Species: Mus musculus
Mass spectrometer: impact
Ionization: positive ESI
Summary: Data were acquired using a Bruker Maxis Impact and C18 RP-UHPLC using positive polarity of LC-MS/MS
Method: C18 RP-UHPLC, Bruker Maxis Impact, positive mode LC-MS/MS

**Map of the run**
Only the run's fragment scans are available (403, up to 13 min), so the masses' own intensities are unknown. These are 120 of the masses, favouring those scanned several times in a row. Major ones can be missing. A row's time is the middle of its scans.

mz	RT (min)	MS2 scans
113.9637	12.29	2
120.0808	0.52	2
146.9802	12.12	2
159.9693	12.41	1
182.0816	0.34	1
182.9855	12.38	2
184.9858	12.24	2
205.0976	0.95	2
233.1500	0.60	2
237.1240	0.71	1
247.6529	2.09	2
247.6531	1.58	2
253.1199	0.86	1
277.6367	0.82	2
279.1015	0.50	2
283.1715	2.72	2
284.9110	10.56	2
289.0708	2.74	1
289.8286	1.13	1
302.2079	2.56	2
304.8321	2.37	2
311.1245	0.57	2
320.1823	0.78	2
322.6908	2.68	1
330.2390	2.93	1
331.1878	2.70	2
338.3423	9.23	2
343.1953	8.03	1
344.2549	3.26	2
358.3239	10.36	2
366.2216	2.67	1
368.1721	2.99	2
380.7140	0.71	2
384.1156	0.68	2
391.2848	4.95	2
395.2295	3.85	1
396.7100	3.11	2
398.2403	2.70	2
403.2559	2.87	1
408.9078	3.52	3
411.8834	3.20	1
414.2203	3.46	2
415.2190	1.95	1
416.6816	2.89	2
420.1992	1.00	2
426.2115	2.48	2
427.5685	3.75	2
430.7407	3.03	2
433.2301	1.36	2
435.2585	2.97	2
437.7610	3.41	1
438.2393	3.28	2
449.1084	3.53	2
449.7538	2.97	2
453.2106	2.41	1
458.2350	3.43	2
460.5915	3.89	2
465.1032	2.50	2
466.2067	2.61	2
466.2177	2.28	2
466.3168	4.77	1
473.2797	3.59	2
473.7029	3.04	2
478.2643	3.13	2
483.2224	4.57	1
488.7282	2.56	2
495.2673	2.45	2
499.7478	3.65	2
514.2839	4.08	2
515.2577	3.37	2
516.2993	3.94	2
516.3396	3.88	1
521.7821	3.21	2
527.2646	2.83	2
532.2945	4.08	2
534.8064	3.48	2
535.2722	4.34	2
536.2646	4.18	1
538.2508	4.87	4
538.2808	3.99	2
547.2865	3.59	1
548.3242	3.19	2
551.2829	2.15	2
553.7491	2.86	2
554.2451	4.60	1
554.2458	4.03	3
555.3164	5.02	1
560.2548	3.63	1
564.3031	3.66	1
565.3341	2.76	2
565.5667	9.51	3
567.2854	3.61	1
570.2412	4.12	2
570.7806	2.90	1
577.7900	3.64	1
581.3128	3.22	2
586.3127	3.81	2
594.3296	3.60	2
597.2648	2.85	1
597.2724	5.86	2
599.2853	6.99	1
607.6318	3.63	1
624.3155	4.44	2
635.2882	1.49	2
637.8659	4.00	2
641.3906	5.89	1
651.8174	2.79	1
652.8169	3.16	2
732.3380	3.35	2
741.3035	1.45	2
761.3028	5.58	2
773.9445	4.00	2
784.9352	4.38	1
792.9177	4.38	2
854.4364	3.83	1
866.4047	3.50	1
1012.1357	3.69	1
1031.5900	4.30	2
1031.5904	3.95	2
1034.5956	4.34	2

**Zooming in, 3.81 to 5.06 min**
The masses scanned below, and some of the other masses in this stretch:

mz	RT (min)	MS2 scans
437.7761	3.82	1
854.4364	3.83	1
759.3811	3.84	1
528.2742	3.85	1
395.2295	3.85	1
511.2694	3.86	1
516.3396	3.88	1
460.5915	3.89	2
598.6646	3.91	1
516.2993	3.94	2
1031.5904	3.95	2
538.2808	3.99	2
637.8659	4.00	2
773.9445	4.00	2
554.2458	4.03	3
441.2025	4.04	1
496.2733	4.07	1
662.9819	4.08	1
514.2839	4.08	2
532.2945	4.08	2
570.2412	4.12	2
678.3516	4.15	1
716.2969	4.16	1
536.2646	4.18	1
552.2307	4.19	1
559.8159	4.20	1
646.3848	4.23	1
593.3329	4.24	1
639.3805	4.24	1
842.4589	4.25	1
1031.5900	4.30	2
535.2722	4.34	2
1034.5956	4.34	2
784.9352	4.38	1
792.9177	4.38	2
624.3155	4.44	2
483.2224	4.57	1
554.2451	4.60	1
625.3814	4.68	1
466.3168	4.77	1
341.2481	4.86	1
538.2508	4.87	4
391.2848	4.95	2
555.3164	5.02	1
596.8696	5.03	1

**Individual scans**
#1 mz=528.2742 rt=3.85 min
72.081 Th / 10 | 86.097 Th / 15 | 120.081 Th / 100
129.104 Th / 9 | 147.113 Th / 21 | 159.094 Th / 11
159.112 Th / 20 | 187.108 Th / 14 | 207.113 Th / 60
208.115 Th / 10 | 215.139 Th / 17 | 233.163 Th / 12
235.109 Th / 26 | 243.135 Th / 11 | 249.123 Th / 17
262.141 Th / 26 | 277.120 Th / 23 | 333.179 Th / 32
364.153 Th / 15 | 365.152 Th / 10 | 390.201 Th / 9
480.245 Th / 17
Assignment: Small ions: 147.113 C6H15N2O2+, 86.097 C5H12N+, 72.081 C4H10N+.

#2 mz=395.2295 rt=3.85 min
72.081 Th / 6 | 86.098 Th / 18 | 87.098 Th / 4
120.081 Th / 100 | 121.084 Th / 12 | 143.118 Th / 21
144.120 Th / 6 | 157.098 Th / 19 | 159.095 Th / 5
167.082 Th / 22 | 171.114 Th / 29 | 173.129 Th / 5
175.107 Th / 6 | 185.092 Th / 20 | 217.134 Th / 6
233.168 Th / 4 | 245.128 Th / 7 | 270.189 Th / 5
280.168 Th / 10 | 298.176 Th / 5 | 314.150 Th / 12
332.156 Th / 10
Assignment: Ranked ion formulas (unconfirmed): C19H31N4O5+ 0.10. Small ions: 72.081 C4H10N+.

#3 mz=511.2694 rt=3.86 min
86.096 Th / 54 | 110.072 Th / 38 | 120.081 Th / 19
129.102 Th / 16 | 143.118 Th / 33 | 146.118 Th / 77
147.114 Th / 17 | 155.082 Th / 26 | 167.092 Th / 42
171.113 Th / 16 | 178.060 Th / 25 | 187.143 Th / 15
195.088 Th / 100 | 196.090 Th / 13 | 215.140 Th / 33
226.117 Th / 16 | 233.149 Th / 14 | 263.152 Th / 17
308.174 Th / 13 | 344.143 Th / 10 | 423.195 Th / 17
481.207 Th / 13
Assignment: Small ions: 146.118 C7H16NO2+, 143.118 C7H15N2O+, 86.096 C5H12N+.

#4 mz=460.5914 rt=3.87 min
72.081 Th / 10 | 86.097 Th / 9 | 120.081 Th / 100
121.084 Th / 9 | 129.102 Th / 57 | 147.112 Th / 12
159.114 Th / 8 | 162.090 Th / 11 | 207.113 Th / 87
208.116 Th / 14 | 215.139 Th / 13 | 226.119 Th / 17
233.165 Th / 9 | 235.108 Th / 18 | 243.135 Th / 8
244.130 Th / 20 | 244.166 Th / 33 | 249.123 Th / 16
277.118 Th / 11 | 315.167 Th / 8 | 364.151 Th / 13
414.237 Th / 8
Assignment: Small ions: 86.097 C5H12N+, 72.081 C4H10N+.

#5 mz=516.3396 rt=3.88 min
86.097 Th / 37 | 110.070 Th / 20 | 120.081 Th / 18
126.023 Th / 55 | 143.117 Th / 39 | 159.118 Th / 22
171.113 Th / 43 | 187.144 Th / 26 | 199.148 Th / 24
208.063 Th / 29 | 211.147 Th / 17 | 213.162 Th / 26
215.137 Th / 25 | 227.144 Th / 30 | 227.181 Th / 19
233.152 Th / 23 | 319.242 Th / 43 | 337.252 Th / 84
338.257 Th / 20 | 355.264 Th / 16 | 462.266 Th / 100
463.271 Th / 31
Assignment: Ion C24H46N5O7+, likely [M+H]+ of C24H45N5O7; structure open. Confidence 0.88. Likely class: Carboxylic acids and derivatives. A better scan would help confirm this.
Fragment ions:
- 355.264: C22H33N3O+•
- 337.252: C22H31N3+•
- 233.152: C13H19N3O+•
- 227.181: C17H23+
- 227.144: C16H19O+
- 208.063: C11H6N5+
- 199.148: C15H19+
- 187.144: C9H19N2O2+
- 171.113: C8H15N2O2+
- 143.117: C7H15N2O+
- 86.097: C5H12N+

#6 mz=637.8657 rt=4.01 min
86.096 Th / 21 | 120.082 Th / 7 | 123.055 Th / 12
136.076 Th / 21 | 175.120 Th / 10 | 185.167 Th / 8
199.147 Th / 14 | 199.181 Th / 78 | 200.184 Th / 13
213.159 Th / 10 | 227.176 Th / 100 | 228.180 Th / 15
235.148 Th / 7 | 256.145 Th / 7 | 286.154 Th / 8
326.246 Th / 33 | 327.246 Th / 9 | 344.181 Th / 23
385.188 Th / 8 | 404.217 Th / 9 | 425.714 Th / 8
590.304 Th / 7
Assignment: Small ions: 136.076 C8H10NO+, 86.096 C5H12N+.

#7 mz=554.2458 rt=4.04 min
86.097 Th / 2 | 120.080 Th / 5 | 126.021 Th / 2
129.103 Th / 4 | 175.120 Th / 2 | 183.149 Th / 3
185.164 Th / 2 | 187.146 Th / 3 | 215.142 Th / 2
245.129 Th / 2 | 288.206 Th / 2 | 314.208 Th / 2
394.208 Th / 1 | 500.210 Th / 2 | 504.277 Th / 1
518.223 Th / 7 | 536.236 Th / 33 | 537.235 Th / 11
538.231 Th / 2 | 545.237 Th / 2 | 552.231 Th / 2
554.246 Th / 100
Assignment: Neutral losses: H2O to 536.236, 2 H2O to 518.223. Small ions: 86.097 C5H12N+.

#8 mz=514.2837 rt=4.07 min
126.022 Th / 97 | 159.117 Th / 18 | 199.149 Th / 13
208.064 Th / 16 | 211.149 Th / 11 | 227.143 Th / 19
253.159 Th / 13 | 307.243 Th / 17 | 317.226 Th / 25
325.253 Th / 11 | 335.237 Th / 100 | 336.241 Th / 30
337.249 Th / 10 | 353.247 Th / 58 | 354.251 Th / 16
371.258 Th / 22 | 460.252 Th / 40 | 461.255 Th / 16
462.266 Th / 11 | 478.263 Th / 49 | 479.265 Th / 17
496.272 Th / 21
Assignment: Tentatively 7-oxo-taurodeoxycholate, CC(CCC(=O)NCCS(=O)(=O)O)C1CCC2C3C(=O)CC4CC(O)CCC4(C)C3CC(O)C12C (C26H43NO7S, [M+H]+). Confidence 0.69. Likely class: Steroids and steroid derivatives.
Fragment ions:
- 496.272: C26H42NO6S+ loss of H2O
- 478.263: C26H40NO5S+ loss of 2 H2O
- 460.252: C26H38NO4S+ loss of 3 H2O
- 371.258: C24H35O3+
- 353.247: C24H33O2+
- 335.237: C24H31O+
- 325.253: C23H33O+
- 317.226: C24H29+
- 307.243: C23H31+
- 253.159: C18H21O+
- 227.143: C16H19O+
- 211.149: C16H19+
- 208.064: C7H14NO4S+
- 199.149: C15H19+
- 159.117: C12H15+
- 126.022: C2H8NO3S+
Chance of each structure for C26H43NO7S [M+H]+:
- 7-oxo-taurodeoxycholate, CC(CCC(=O)NCCS(=O)(=O)O)C1CCC2C3C(=O)CC4CC(O)CCC4(C)C3CC(O)C12C 69%
- something else 31%

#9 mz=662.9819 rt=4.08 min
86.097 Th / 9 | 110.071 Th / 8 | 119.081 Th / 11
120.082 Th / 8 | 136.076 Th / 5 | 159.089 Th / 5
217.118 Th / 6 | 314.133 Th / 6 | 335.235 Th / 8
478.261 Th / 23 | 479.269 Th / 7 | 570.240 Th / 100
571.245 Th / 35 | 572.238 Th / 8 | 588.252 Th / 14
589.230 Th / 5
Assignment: Small ions: 119.081 C4H11N2O2+, 110.071 C5H8N3+, 86.097 C5H12N+.

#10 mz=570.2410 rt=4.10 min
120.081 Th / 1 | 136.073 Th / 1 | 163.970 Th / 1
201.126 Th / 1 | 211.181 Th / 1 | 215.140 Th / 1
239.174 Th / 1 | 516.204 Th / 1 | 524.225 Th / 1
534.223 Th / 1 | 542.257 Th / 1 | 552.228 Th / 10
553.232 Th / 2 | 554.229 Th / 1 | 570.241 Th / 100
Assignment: Neutral losses: H2O to 552.228.

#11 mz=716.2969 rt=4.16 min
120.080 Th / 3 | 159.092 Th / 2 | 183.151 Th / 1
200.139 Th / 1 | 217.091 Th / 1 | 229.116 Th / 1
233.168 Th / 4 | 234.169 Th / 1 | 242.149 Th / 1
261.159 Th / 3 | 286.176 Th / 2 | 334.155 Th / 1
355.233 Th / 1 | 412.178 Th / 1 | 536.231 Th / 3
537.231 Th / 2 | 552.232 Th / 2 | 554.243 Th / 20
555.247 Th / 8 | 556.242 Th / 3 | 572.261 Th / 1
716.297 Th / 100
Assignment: Neutral losses: C6H10O5 to 554.243, C6H12O6 to 536.231. Small ions: 159.092 C10H11N2+.

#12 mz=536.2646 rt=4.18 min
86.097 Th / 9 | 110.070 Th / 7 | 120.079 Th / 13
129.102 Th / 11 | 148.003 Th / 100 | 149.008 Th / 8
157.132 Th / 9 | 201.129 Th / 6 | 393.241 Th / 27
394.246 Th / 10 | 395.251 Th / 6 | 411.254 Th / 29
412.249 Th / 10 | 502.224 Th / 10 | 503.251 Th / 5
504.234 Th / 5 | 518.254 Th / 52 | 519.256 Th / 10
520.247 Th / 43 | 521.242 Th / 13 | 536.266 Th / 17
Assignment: [M+Na]+ of C26H43NO7S; a weak lead is CC(CCC(=O)NCCS(=O)(=O)O)C1CCC2C3C(O)CC4CC(O)CCC4(C)C3CC(=O)C12C or something close to it. Confidence 0.60. Likely class: Steroids and steroid derivatives.
Fragment ions:
- 536.266: precursor
- 521.242: C25H40NNaO7S+•
- 520.247: C26H41NaO7S+•
- 518.254: C26H41NNaO6S+ loss of H2O
- 411.254: C21H40NaO4S+
- 201.129: C14H17O+
- 86.097: C5H12N+

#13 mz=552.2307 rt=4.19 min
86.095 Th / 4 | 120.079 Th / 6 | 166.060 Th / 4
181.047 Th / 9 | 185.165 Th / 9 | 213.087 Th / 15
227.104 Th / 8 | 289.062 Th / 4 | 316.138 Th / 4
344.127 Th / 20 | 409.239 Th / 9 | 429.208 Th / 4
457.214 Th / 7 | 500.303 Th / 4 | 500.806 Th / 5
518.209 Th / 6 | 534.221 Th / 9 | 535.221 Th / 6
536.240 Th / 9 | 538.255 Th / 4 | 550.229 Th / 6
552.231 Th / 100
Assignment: Ranked ion formulas (unconfirmed): C27H33F3N3O6+ 0.18; C27H35N3NaO8+ 0.09. Neutral losses: H2O to 534.221.

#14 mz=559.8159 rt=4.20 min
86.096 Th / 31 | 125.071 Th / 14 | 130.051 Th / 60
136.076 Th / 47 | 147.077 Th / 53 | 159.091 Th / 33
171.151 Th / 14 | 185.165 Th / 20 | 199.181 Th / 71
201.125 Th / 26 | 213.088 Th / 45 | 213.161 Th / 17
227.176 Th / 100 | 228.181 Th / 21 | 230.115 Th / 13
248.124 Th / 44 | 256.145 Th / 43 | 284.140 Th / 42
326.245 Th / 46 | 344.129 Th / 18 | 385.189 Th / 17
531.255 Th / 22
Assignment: Small ions: 159.091 C10H11N2+, 147.077 C5H11N2O3+, 125.071 C6H9N2O+, 86.096 C5H12N+.

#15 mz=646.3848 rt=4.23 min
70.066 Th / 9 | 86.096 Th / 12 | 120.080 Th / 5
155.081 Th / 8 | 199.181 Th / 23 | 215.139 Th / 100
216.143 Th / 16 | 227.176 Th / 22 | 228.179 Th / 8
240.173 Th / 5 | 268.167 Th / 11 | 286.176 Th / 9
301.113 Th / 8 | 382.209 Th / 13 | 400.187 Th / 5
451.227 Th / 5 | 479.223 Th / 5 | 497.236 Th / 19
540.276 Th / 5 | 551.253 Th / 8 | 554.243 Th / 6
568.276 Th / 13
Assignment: Small ions: 86.096 C5H12N+, 70.066 C4H8N+.

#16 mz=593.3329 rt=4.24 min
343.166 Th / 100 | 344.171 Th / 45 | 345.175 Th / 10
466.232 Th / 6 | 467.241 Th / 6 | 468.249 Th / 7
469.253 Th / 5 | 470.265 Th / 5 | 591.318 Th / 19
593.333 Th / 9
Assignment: Ion C33H45N4O6+, likely [M+H]+ of C33H44N4O6; structure open. Confidence 0.87.
Fragment ions:
- 593.333: precursor
- 470.265: C26H36N3O5+
- 468.249: C26H34N3O5+
- 467.241: C28H35O6+
- 466.232: C26H32N3O5+
- 343.166: C19H23N2O4+
Chance of each structure for C33H44N4O6 [M+H]+:
- CCC1=C(C)C(=O)NC1CC1=NC(=Cc2[nH]c(CC3NC(=O)C(CC)C3C)c(C)c2CCC(=O)O)C(CCC(=O)O)=C1C (in silico) 12%
- CCC=C(C)C(Cc1[nH]c(C=C2N=C(CC3NC(=O)C(C)=C3CC)C(C)=C2CCC(=O)O)c(CCC(=O)O)c1C)NC=O 4%
- something else 84%

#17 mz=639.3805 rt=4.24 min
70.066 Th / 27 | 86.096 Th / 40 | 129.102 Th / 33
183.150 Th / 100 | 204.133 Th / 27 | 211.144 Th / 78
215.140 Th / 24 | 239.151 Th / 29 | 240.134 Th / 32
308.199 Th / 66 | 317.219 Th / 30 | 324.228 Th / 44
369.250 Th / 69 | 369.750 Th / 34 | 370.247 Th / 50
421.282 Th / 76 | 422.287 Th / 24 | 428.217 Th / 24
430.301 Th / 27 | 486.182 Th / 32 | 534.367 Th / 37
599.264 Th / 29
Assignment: Small ions: 86.096 C5H12N+, 70.066 C4H8N+.

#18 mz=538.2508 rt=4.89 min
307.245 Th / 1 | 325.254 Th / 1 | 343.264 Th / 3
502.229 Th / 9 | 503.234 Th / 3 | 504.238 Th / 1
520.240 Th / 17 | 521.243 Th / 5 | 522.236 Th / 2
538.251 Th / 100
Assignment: Neutral losses: H2O to 520.240, 2 H2O to 502.229.

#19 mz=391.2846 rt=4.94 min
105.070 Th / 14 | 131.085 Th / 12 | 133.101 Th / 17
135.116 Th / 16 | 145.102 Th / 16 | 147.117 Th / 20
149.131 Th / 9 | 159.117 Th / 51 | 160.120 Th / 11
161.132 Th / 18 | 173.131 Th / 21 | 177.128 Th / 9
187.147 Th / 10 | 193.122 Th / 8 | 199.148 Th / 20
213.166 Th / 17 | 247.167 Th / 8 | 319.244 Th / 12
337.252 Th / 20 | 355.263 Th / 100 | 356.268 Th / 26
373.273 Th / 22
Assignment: [M+H-H2O]+ of C24H40O5; probably cholic acid, CC(CCC(=O)O)C1CCC2C3C(O)CC4CC(O)CCC4(C)C3CC(O)C12C or a near isomer. Confidence 0.73.
Fragment ions:
- 373.273: C24H37O3+ loss of H2O
- 355.263: C24H35O2+ loss of 2 H2O
- 337.252: C24H33O+ loss of 3 H2O
- 319.244: C24H31+
- 199.148: C15H19+
- 193.122: C12H17O2+
- 177.128: C12H17O+
- 161.132: C12H17+
- 159.117: C12H15+
- 147.117: C11H15+
- 145.102: C11H13+
- 135.116: C10H15+
- 133.101: C10H13+
- 131.085: C10H11+
- 105.070: C8H9+
Chance of each structure:
- cholic acid, CC(CCC(=O)O)C1CCC2C3C(O)CC4CC(O)CCC4(C)C3CC(O)C12C as [M+H-H2O]+ 35%
- CC(CCC(=O)O)C1CCC2C3CCC4CC(O)CCC4(C)C34OC4CC12C as [M+H]+ 4%
- 3beta-Hydroxy-11-oxo-5beta-cholan-24-oic Acid, CC(CCC(=O)O)C1CCC2C3CCC4CC(O)CCC4(C)C3C(=O)CC12C as [M+H]+ 4%
- CC(CCC(=O)O)C1CCC2C3C(O)CC4CC(O)CCC4(C)C3C(O)CC12C as [M+H-H2O]+ 4%
- 3alpha,12alpha,15alpha-Trihydroxy-5beta-cholan-24-oic Acid, CC(CCC(=O)O)C1CC(O)C2C3CCC4CC(O)CCC4(C)C3CC(O)C12C as [M+H-H2O]+ 4%
- something else 49%

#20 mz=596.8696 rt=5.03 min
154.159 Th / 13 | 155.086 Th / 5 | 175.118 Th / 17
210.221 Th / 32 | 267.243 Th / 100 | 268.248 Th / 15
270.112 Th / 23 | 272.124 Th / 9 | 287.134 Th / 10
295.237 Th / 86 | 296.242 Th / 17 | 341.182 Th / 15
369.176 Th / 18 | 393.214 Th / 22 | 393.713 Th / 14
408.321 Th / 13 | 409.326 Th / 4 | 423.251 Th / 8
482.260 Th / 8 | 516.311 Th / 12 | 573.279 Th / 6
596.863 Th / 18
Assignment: Small ions: 155.086 C12H11+, 154.159 C10H20N+.

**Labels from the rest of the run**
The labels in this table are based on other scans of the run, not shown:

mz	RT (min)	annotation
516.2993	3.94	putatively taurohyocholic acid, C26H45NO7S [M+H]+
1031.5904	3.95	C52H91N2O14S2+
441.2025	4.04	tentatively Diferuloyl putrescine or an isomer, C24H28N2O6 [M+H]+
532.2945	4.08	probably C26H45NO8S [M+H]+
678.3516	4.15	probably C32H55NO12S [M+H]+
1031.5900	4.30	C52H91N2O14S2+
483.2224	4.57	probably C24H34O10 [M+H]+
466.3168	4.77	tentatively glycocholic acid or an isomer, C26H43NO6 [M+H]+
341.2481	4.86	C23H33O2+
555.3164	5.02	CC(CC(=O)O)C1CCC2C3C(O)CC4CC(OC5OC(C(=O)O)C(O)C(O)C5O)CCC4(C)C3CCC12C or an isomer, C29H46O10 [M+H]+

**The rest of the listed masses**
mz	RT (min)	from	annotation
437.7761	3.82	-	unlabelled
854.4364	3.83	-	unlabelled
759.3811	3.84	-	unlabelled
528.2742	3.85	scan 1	unlabelled
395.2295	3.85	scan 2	unlabelled
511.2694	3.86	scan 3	unlabelled
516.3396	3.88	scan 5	probably C24H45N5O7 [M+H]+
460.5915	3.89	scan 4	unlabelled
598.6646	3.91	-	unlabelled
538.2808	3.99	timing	probably [M+Na]+ of the molecule that gives 516.2993 (putatively taurohyocholic acid)
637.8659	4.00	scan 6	unlabelled
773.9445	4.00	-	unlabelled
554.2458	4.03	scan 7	unlabelled
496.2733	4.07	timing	probably [M+H-H2O]+ of the molecule that gives 514.2839 (tentatively 7-oxo-taurodeoxycholate)
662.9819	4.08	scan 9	unlabelled
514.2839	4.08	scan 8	tentatively 7-oxo-taurodeoxycholate, C26H43NO7S [M+H]+
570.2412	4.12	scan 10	unlabelled
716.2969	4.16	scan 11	unlabelled
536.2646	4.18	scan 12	tentatively CC(CCC(=O)NCCS(=O)(=O)O)C1CCC2C3C(O)CC4CC(O)CCC4(C)C3CC(=O)C12C or an isomer, C26H43NO7S [M+Na]+
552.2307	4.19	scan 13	unlabelled
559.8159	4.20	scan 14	unlabelled
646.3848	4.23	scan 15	unlabelled
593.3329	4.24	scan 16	probably C33H44N4O6 [M+H]+
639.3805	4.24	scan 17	unlabelled
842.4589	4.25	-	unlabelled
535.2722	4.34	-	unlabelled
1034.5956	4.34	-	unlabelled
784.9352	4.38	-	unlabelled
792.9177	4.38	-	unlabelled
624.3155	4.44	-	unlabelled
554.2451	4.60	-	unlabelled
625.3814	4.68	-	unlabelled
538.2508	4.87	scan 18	unlabelled
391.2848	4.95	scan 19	likely cholic acid or an isomer, C24H40O5 [M+H-H2O]+
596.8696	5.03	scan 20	unlabelled

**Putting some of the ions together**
- At 3.94 min, 2 masses probably come from one molecule, putatively taurohyocholic acid (C26H45NO7S): 516.2993 [M+H]+ and 538.2808 [M+Na]+.
- At 4.08 min, 2 masses probably come from one molecule, tentatively 7-oxo-taurodeoxycholate (C26H43NO7S): 514.2839 [M+H]+ and 496.2733 [M+H-H2O]+.